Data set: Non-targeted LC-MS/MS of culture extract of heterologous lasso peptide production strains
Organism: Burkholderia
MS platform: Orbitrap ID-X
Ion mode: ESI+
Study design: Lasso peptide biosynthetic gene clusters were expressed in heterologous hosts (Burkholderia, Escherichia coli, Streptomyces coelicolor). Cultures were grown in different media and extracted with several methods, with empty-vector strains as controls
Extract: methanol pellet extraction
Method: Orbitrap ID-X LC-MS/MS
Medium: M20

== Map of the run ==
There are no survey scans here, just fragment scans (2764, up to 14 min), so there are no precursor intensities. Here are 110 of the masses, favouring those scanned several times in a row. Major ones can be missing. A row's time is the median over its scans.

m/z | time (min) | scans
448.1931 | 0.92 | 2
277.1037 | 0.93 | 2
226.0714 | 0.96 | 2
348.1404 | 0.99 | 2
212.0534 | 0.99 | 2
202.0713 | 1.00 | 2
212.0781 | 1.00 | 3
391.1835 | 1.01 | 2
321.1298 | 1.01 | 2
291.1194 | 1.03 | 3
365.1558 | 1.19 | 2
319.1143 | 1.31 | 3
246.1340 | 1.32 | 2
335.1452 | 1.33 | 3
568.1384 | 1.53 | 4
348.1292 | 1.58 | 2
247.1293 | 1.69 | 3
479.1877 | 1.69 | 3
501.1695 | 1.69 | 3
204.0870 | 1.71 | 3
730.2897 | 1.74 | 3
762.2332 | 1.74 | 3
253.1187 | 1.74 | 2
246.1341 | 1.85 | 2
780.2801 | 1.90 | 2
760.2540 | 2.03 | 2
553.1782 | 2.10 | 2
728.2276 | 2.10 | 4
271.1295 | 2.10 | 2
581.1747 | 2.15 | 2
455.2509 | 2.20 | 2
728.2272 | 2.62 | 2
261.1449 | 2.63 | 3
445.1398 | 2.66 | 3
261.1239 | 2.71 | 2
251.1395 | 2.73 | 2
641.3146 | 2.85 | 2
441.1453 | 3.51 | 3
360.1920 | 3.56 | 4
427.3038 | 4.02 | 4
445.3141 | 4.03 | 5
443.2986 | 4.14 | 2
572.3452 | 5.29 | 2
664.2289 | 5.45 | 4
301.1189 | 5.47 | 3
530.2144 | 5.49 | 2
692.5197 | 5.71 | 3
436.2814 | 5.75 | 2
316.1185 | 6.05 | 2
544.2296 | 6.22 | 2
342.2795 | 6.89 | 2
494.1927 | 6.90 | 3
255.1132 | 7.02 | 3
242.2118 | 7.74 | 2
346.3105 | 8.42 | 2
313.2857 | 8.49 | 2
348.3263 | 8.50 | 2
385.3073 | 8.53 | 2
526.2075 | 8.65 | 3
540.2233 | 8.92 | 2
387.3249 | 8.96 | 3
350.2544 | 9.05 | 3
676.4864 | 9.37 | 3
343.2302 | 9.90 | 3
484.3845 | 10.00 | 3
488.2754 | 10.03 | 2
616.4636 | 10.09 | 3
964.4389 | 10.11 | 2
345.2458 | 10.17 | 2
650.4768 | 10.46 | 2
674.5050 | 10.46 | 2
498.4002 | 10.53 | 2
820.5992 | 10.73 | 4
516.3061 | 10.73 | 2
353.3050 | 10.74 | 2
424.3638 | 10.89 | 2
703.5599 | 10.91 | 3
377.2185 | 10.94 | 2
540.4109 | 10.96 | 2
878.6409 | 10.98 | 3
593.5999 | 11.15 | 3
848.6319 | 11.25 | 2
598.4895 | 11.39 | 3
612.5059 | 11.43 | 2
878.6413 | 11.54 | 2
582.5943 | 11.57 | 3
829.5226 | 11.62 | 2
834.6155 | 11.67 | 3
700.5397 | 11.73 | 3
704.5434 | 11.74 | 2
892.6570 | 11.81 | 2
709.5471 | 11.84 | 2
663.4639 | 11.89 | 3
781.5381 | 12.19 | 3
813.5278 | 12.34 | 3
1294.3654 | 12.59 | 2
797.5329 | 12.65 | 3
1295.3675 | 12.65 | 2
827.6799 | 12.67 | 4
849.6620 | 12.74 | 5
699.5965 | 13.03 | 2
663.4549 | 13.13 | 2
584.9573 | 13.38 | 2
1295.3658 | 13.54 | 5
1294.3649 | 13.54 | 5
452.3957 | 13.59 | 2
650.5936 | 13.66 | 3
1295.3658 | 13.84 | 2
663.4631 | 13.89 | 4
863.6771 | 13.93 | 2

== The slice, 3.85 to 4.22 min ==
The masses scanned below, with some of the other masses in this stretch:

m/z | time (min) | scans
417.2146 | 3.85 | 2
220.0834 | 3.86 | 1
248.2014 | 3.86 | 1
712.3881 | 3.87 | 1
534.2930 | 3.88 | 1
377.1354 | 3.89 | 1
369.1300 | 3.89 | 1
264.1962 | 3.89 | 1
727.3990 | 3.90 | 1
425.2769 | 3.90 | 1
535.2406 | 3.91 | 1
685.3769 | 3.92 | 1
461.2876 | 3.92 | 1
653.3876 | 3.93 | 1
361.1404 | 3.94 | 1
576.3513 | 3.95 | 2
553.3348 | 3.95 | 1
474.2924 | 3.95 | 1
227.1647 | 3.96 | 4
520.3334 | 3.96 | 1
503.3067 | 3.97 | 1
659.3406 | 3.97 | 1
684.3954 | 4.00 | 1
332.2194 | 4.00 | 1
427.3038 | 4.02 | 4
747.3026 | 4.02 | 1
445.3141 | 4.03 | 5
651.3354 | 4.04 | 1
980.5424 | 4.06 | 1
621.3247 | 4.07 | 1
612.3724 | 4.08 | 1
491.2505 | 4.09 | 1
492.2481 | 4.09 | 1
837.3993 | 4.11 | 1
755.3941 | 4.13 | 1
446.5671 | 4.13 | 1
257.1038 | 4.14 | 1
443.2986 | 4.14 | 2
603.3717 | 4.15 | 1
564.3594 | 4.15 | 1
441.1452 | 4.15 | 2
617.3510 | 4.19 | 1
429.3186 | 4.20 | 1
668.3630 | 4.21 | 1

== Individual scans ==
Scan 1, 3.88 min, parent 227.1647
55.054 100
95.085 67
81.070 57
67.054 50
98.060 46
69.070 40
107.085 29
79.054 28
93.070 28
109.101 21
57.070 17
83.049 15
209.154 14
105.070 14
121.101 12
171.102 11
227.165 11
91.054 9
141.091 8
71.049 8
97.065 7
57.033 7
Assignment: Likely formula C13H22O3 ([M+H]+, ion C13H23O3+). Estimated probability 0.85.
Fragment ions: 55.054 C4H7+; 57.033 C3H5O+; 57.070 C4H9+; 67.054 C5H7+; 69.070 C5H9+; 71.049 C4H7O+; 79.054 C6H7+; 81.070 C6H9+; 83.049 C5H7O+; 91.054 C7H7+; 93.070 C7H9+; 95.085 C7H11+; 97.065 C6H9O+; 105.070 C8H9+; 107.085 C8H11+; 109.101 C8H13+; 121.101 C9H13+; 141.091 C8H13O2+; 171.102 C9H15O3+; 209.154 C13H21O2+; 227.165 C13H23O3+ precursor

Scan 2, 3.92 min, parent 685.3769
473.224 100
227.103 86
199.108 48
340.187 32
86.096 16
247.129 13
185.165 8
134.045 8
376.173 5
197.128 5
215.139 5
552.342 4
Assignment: Tentative composition C31H53N6O11+. A better scan would help confirm this. Estimated probability 0.70.
Fragment ions: 86.096 C5H12N+; 134.045 C4H8NO4+; 185.165 C10H21N2O+; 197.128 C10H17N2O2+; 199.108 C9H15N2O3+; 215.139 C10H19N2O3+; 340.187 C16H26N3O5+; 473.224 C20H33N4O9+

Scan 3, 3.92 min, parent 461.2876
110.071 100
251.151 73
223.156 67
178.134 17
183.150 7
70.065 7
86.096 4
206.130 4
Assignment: Fragments with one fitting formula: 110.071 C5H8N3+, 70.065 C4H8N+. Often a marker: 110.071 (histidine immonium); isomers are possible. Tentative formulas, best first: C23H37N6O4+, score 0.13. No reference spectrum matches.

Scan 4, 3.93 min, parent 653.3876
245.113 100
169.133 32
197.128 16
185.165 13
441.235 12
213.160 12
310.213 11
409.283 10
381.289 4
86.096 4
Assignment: Tentatively CC(C)CC(NC(=O)C(N)C(C)C)C(=O)N1CCCC1C(=O)NC(C(=O)N1CCCC1C(=O)NC(CCC(=O)O)C(=O)O)C(C)C or a related isomer (C31H52N6O9, [M+H]+). Estimated probability 0.56.
Fragment ions: 169.133 C9H17N2O+; 185.165 C10H21N2O+; 197.128 C10H17N2O2+; 213.160 C11H21N2O2+; 310.213 C16H28N3O3+; 441.235 C20H33N4O7+

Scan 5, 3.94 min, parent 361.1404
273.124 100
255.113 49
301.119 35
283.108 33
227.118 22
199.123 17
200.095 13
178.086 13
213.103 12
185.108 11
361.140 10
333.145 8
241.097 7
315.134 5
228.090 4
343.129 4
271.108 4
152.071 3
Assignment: Likely formula C18H20N2O6 ([M+H]+, ion C18H21N2O6+). Estimated probability 0.96.
Structure candidates for C18H20N2O6 [M+H]+, most likely first: CC1=C(CCC(=O)O)C(=Cc2[nH]c(C=O)c(C)c2CCC(=O)O)NC1=O (in silico) (9%); Cc1c(-c2[nH]c(C=O)c(CCC(=O)O)c2C)[nH]c(C=O)c1CCC(=O)O (in silico) (3%); Cc1c(C=O)[nH]c(-c2[nH]c(C=O)c(C)c2CCC(=O)O)c1CCC(=O)O (in silico) (3%); not listed (85%)
Fragment ions: 178.086 C10H12NO2+; 185.108 C12H13N2+; 199.123 C13H15N2+; 200.095 C12H12N2O+•; 213.103 C13H13N2O+; 227.118 C14H15N2O+; 241.097 C14H13N2O2+; 255.113 C15H15N2O2+; 273.124 C15H17N2O3+; 283.108 C16H15N2O3+; 301.119 C16H17N2O4+; 315.134 C17H19N2O4+; 333.145 C17H21N2O5+; 361.140 C18H21N2O6+ precursor

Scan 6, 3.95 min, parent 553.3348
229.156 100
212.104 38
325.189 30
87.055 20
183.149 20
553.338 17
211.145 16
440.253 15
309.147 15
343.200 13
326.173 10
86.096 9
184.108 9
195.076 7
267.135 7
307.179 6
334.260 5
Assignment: Likely formula C26H44N6O7 ([M+H]+, ion C26H45N6O7+). Estimated probability 0.97.
Fragment ions: 86.096 C5H12N+; 87.055 C3H7N2O+; 183.149 C10H19N2O+; 184.108 C8H14N3O2+; 195.076 C9H11N2O3+; 211.145 C11H19N2O2+; 325.189 C17H27NO5+•; 440.253 C25H34N3O4+; 553.338 C26H45N6O7+ precursor

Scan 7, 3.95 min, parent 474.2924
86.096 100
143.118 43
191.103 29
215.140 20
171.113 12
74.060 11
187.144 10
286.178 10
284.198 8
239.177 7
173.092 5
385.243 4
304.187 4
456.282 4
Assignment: Likely formula C21H39N5O7 ([M+H]+, ion C21H40N5O7+). Estimated probability 0.99.
Fragment ions: 74.060 C3H8NO+; 86.096 C5H12N+; 143.118 C7H15N2O+; 171.113 C8H15N2O2+; 173.092 C7H13N2O3+; 187.144 C9H19N2O2+; 191.103 C7H15N2O4+; 215.140 C10H19N2O3+; 304.187 C13H26N3O5+; 385.243 C18H33N4O5+

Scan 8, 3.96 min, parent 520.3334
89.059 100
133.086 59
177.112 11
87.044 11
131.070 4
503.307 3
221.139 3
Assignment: Putatively undecaethylene glycol (C22H46O12, [M+NH4]+): OCCOCCOCCOCCOCCOCCOCCOCCOCCOCCOCCO Isomers are not excluded. Belongs to Organic oxygen compounds / Organooxygen compounds.
Fragment ions: 87.044 C4H7O2+; 89.059 C4H9O2+ (*CCOCCO); 131.070 C6H11O3+; 133.086 C6H13O3+ (*CCOCCOCCO); 177.112 C8H17O4+ (*CCOCCOCCOCCO); 221.139 C10H21O5+ (*CCOCCOCCOCCOCCO); 503.307 C22H47O12+

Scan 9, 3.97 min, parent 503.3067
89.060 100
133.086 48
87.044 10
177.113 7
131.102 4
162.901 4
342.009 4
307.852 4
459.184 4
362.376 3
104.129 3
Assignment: Comes out with scan 8, and together they fit one molecule, C22H46O12, as [M+NH4]+ there and [M+H]+ here. Likely undecaethylene glycol, OCCOCCOCCOCCOCCOCCOCCOCCOCCOCCOCCO (C22H46O12, [M+H]+). Estimated probability 0.86. Class: Organooxygen compounds.
Structure candidates for C22H46O12 [M+H]+, most likely first: undecaethylene glycol, OCCOCCOCCOCCOCCOCCOCCOCCOCCOCCOCCO (86%); not listed (14%)
Fragment ions: 87.044 C4H7O2+; 89.060 C4H9O2+ (*CCOCCO); 133.086 C6H13O3+ (*CCOCCOCCO)

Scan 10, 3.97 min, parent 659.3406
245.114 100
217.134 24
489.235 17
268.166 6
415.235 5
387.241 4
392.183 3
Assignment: Likely CC(NC(=O)C(N)C(C)C)C(=O)N1CCCC1C(=O)NC(Cc1ccccc1)C(=O)N1CCCC1C(=O)NC(CCC(=O)O)C(=O)O or a close isomer (C32H46N6O9, [M+H]+). Estimated probability 0.79. Class: Carboxylic acids and derivatives.
Fragment ions: 217.134 C13H17N2O+; 268.166 C13H22N3O3+; 489.235 C24H33N4O7+

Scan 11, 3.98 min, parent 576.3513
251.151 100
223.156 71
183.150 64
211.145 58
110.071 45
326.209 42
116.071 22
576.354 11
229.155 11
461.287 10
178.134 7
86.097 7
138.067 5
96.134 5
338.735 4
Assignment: Likely formula C28H45N7O6 ([M+H]+, ion C28H46N7O6+). Estimated probability 0.99. Class: Polypeptides.
Fragment ions: 86.097 C5H12N+; 110.071 C5H8N3+; 116.071 C5H10NO2+; 138.067 C6H8N3O+; 178.134 C10H16N3+; 183.150 C10H19N2O+; 211.145 C11H19N2O2+; 229.155 C11H21N2O3+; 461.287 C23H37N6O4+; 576.354 C28H46N7O6+ precursor

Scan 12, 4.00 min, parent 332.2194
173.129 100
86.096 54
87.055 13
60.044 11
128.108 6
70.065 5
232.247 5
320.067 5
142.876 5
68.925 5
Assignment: Likely formula C15H29N3O5 ([M+H]+, ion C15H30N3O5+). Estimated probability 0.97. Class: Carboxylic acids and derivatives.
Structure candidates for C15H29N3O5 [M+H]+, most likely first: Ser-Ile-Ile, CCC(C)C(NC(=O)C(NC(=O)C(N)CO)C(C)CC)C(=O)O (16%); Ser-Ile-Leu, CCC(C)C(NC(=O)C(N)CO)C(=O)NC(CC(C)C)C(=O)O (10%); Ser-Leu-Leu, CC(C)CC(NC(=O)C(CC(C)C)NC(=O)C(N)CO)C(=O)O (4%); Ser-Leu-Ile, CCC(C)C(NC(=O)C(CC(C)C)NC(=O)C(N)CO)C(=O)O (4%); not listed (66%)
Fragment ions: 60.044 C2H6NO+; 70.065 C4H8N+; 86.096 C5H12N+; 87.055 C3H7N2O+; 128.108 C7H14NO+; 173.129 C8H17N2O2+

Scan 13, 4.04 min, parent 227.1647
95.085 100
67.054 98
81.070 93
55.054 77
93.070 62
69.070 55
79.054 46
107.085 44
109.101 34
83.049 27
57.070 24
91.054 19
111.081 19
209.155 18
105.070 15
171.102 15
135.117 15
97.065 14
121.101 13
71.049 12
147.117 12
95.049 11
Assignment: Likely formula C13H22O3 ([M+H]+, ion C13H23O3+). Estimated probability 0.87.
Fragment ions: 55.054 C4H7+; 57.070 C4H9+; 67.054 C5H7+; 69.070 C5H9+; 71.049 C4H7O+; 79.054 C6H7+; 81.070 C6H9+; 83.049 C5H7O+; 91.054 C7H7+; 93.070 C7H9+; 95.049 C6H7O+; 95.085 C7H11+; 97.065 C6H9O+; 105.070 C8H9+; 107.085 C8H11+; 109.101 C8H13+; 111.081 C7H11O+; 121.101 C9H13+; 135.117 C10H15+; 147.117 C11H15+; 171.102 C9H15O3+

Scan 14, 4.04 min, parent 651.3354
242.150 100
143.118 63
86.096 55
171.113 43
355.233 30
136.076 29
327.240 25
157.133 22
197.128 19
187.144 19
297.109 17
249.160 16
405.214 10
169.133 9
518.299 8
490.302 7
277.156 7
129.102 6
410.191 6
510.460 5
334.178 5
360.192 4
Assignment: Likely formula C30H46N6O10 ([M+H]+, ion C30H47N6O10+). Estimated probability 0.98. Class: Carboxylic acids and derivatives.
Fragment ions: 86.096 C5H12N+; 129.102 C6H13N2O+; 136.076 C8H10NO+; 143.118 C7H15N2O+; 157.133 C8H17N2O+; 169.133 C9H17N2O+; 171.113 C8H15N2O2+; 187.144 C9H19N2O2+; 197.128 C10H17N2O2+; 242.150 C11H20N3O3+; 249.160 C14H21N2O2+; 277.156 C15H21N2O3+; 327.240 C16H31N4O3+; 405.214 C20H29N4O5+; 410.191 C19H28N3O7+

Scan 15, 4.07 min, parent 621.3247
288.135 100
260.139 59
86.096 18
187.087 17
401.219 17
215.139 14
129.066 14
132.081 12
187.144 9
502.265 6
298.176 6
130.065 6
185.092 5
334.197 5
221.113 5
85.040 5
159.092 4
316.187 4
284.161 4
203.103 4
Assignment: Likely formula C29H44N6O9 ([M+H]+, ion C29H45N6O9+). Estimated probability 1.00. Class: Polypeptides.
Fragment ions: 85.040 C3H5N2O+; 86.096 C5H12N+; 129.066 C5H9N2O2+; 130.065 C9H8N+; 132.081 C9H10N+; 159.092 C10H11N2+; 185.092 C8H13N2O3+; 187.087 C11H11N2O+; 187.144 C9H19N2O2+; 215.139 C10H19N2O3+; 221.113 C8H17N2O5+; 260.139 C14H18N3O2+; 288.135 C15H18N3O3+; 298.176 C14H24N3O4+; 334.197 C14H28N3O6+; 502.265 C25H36N5O6+

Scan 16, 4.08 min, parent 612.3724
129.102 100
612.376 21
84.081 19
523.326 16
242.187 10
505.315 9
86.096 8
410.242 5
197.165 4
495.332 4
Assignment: Tentative composition C28H50N7O8+. Another ion of the same compound would help confirm this. Estimated probability 0.56.
Fragment ions: 84.081 C5H10N+; 86.096 C5H12N+; 129.102 C6H13N2O+; 197.165 C11H21N2O+; 242.187 C12H24N3O2+; 612.376 C28H50N7O8+ precursor

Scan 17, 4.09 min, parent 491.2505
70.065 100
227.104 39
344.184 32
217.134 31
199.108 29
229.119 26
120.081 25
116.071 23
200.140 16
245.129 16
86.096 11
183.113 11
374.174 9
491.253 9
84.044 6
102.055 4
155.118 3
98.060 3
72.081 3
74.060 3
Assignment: Likely formula C24H34N4O7 ([M+H]+, ion C24H35N4O7+). Estimated probability 0.98. Class: Polypeptides.
Structure candidates for C24H34N4O7 [M+H]+, most likely first: CC(C)C(NC(=O)C(CCC(=O)O)NC(=O)C1CCCN1C(=O)C(N)Cc1ccccc1)C(=O)O (in silico) (23%); not listed (77%)
Fragment ions: 70.065 C4H8N+; 84.044 C4H6NO+; 86.096 C5H12N+; 102.055 C4H8NO2+; 116.071 C5H10NO2+; 120.081 C8H10N+; 183.113 C9H15N2O2+; 199.108 C9H15N2O3+; 200.140 C9H18N3O2+; 217.134 C13H17N2O+; 245.129 C14H17N2O2+; 491.253 C24H35N4O7+ precursor

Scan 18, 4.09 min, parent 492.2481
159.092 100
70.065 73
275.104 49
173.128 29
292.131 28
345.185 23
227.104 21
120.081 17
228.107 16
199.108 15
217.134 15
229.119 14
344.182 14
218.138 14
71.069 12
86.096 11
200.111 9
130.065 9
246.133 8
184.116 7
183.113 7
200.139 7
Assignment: Likely formula C23H33N5O7 ([M+H]+, ion C23H34N5O7+). Estimated probability 0.97. Class: Polypeptides.
Fragment ions: 70.065 C4H8N+; 86.096 C5H12N+; 120.081 C8H10N+; 130.065 C9H8N+; 159.092 C10H11N2+; 173.128 C8H17N2O2+; 183.113 C9H15N2O2+; 199.108 C9H15N2O3+; 200.139 C9H18N3O2+; 217.134 C13H17N2O+; 218.138 C10H20NO4+; 228.107 C7H18NO7+; 229.119 C10H17N2O4+; 246.133 C11H20NO5+; 292.131 C16H20O5+•; 344.182 C15H26N3O6+

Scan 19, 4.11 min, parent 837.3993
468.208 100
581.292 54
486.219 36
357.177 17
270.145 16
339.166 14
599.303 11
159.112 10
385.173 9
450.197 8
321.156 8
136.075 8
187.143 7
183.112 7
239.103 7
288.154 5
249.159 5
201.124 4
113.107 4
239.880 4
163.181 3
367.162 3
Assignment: Tentative composition C35H58N8NaO14+. Another ion of the same compound would help confirm this. Estimated probability 0.60.
Fragment ions: 136.075 C8H10NO+; 159.112 C7H15N2O2+; 183.112 C9H15N2O2+; 187.143 C9H19N2O2+; 201.124 C9H17N2O3+

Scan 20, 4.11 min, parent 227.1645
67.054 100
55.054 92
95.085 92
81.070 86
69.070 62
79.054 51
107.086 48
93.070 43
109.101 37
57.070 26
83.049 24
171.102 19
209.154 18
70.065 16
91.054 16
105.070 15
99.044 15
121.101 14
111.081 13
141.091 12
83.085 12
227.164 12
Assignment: Losses from the precursor: H2O to 209.154, C4H8 to 171.102. Fragments with one fitting formula: 171.102 C9H15O3+, 141.091 C8H13O2+, 121.101 C9H13+, 111.081 C7H11O+, 109.101 C8H13+, 107.086 C8H11+, 99.044 C5H7O2+, 95.085 C7H11+, 93.070 C7H9+, 83.085 C6H11+, 83.049 C5H7O+, 81.070 C6H9+, 79.054 C6H7+, 69.070 C5H9+, 67.054 C5H7+, 57.070 C4H9+, 55.054 C4H7+. No formula scored well. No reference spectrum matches.

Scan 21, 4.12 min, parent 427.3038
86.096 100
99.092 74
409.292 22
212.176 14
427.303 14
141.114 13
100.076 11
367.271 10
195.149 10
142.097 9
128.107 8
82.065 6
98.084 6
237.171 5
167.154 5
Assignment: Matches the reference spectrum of leupeptin. Formula C20H38N6O4, ion [M+H]+, structure CC(=O)NC(CC(C)C)C(=O)NC(CC(C)C)C(=O)NC(C=O)CCCN=C(N)N. Stereochemistry is not determined. Compound class: Organic acids and derivatives / Carboxylic acids and derivatives.
Fragment ions: 82.065 C5H8N+; 86.096 C5H12N+; 99.092 C5H11N2+; 100.076 C5H10NO+; 128.107 C7H14NO+; 141.114 C6H13N4+; 142.097 C6H12N3O+; 167.154 C10H19N2+; 195.149 C11H19N2O+; 212.176 C11H22N3O+; 237.171 C12H21N4O+; 367.271 C19H35N4O3+; 409.292 C20H37N6O3+; 427.303 C20H39N6O4+ precursor

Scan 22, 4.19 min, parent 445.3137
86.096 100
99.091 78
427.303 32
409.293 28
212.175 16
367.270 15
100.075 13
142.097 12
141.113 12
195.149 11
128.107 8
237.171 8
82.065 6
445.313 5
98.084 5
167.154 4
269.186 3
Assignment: Likely formula C20H40N6O5 ([M+H]+, ion C20H41N6O5+). Estimated probability 0.98. Class: Carboxylic acids and derivatives.
Fragment ions: 82.065 C5H8N+; 86.096 C5H12N+; 99.091 C5H11N2+; 100.075 C5H10NO+; 128.107 C7H14NO+; 141.113 C6H13N4+; 142.097 C6H12N3O+; 195.149 C11H19N2O+; 212.175 C11H22N3O+; 237.171 C12H21N4O+; 367.270 C19H35N4O3+; 409.293 C20H37N6O3+; 427.303 C20H39N6O4+; 445.313 C20H41N6O5+ precursor

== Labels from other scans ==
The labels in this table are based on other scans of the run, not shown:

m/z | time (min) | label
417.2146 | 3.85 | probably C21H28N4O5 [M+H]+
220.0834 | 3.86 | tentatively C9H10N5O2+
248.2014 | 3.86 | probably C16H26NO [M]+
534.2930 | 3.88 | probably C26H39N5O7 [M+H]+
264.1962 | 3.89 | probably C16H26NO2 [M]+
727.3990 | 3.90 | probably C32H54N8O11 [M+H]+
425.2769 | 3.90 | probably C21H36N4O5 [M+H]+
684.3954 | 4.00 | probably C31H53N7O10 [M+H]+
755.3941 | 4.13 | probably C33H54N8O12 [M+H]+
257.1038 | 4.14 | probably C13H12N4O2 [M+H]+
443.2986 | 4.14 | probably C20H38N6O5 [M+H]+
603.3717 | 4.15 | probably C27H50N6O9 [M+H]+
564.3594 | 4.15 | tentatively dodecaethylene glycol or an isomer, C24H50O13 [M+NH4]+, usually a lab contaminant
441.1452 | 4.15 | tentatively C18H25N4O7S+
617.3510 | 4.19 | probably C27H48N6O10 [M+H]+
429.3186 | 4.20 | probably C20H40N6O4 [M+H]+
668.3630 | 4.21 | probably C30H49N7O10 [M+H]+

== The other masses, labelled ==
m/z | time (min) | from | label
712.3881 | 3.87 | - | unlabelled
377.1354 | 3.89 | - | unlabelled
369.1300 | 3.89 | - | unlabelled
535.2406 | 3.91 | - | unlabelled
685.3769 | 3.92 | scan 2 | tentatively C31H53N6O11+
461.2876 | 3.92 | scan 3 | unlabelled
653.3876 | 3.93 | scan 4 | tentatively CC(C)CC(NC(=O)C(N)C(C)C)C(=O)N1CCCC1C(=O)NC(C(=O)N1CCCC1C(=O)NC(CCC(=O)O)C(=O)O)C(C)C or an isomer, C31H52N6O9 [M+H]+
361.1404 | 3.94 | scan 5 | probably C18H20N2O6 [M+H]+
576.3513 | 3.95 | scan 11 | probably C28H45N7O6 [M+H]+
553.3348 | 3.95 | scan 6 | probably C26H44N6O7 [M+H]+
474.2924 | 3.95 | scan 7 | probably C21H39N5O7 [M+H]+
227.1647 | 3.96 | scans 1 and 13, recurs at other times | probably C13H22O3 [M+H]+ (perhaps background, or a peak's tail)
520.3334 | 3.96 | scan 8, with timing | probably [M+NH4]+ of the molecule that gives 503.3067 (likely undecaethylene glycol), usually a lab contaminant
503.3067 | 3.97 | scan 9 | likely undecaethylene glycol, C22H46O12 [M+H]+, usually a lab contaminant
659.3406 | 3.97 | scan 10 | likely CC(NC(=O)C(N)C(C)C)C(=O)N1CCCC1C(=O)NC(Cc1ccccc1)C(=O)N1CCCC1C(=O)NC(CCC(=O)O)C(=O)O or an isomer, C32H46N6O9 [M+H]+
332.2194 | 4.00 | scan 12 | probably C15H29N3O5 [M+H]+
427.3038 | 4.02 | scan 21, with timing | putatively leupeptin or an isomer, C20H38N6O4 [M+H]+, though it may just be [M+H-H2O]+ of the molecule that gives 445.3141 (C20H40N6O5)
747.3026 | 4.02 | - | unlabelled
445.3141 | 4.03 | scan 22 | probably C20H40N6O5 [M+H]+
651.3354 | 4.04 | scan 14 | probably C30H46N6O10 [M+H]+
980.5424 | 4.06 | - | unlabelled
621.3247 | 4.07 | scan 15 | probably C29H44N6O9 [M+H]+
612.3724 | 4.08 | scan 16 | tentatively C28H50N7O8+
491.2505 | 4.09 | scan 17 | probably C24H34N4O7 [M+H]+
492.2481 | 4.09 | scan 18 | probably C23H33N5O7 [M+H]+
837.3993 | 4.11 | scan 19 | tentatively C35H58N8NaO14+
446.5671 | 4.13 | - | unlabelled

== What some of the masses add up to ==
- At 3.97 min, 2 masses probably come from one molecule, likely undecaethylene glycol (C22H46O12), usually a lab contaminant: 503.3067 [M+H]+ and 520.3334 [M+NH4]+.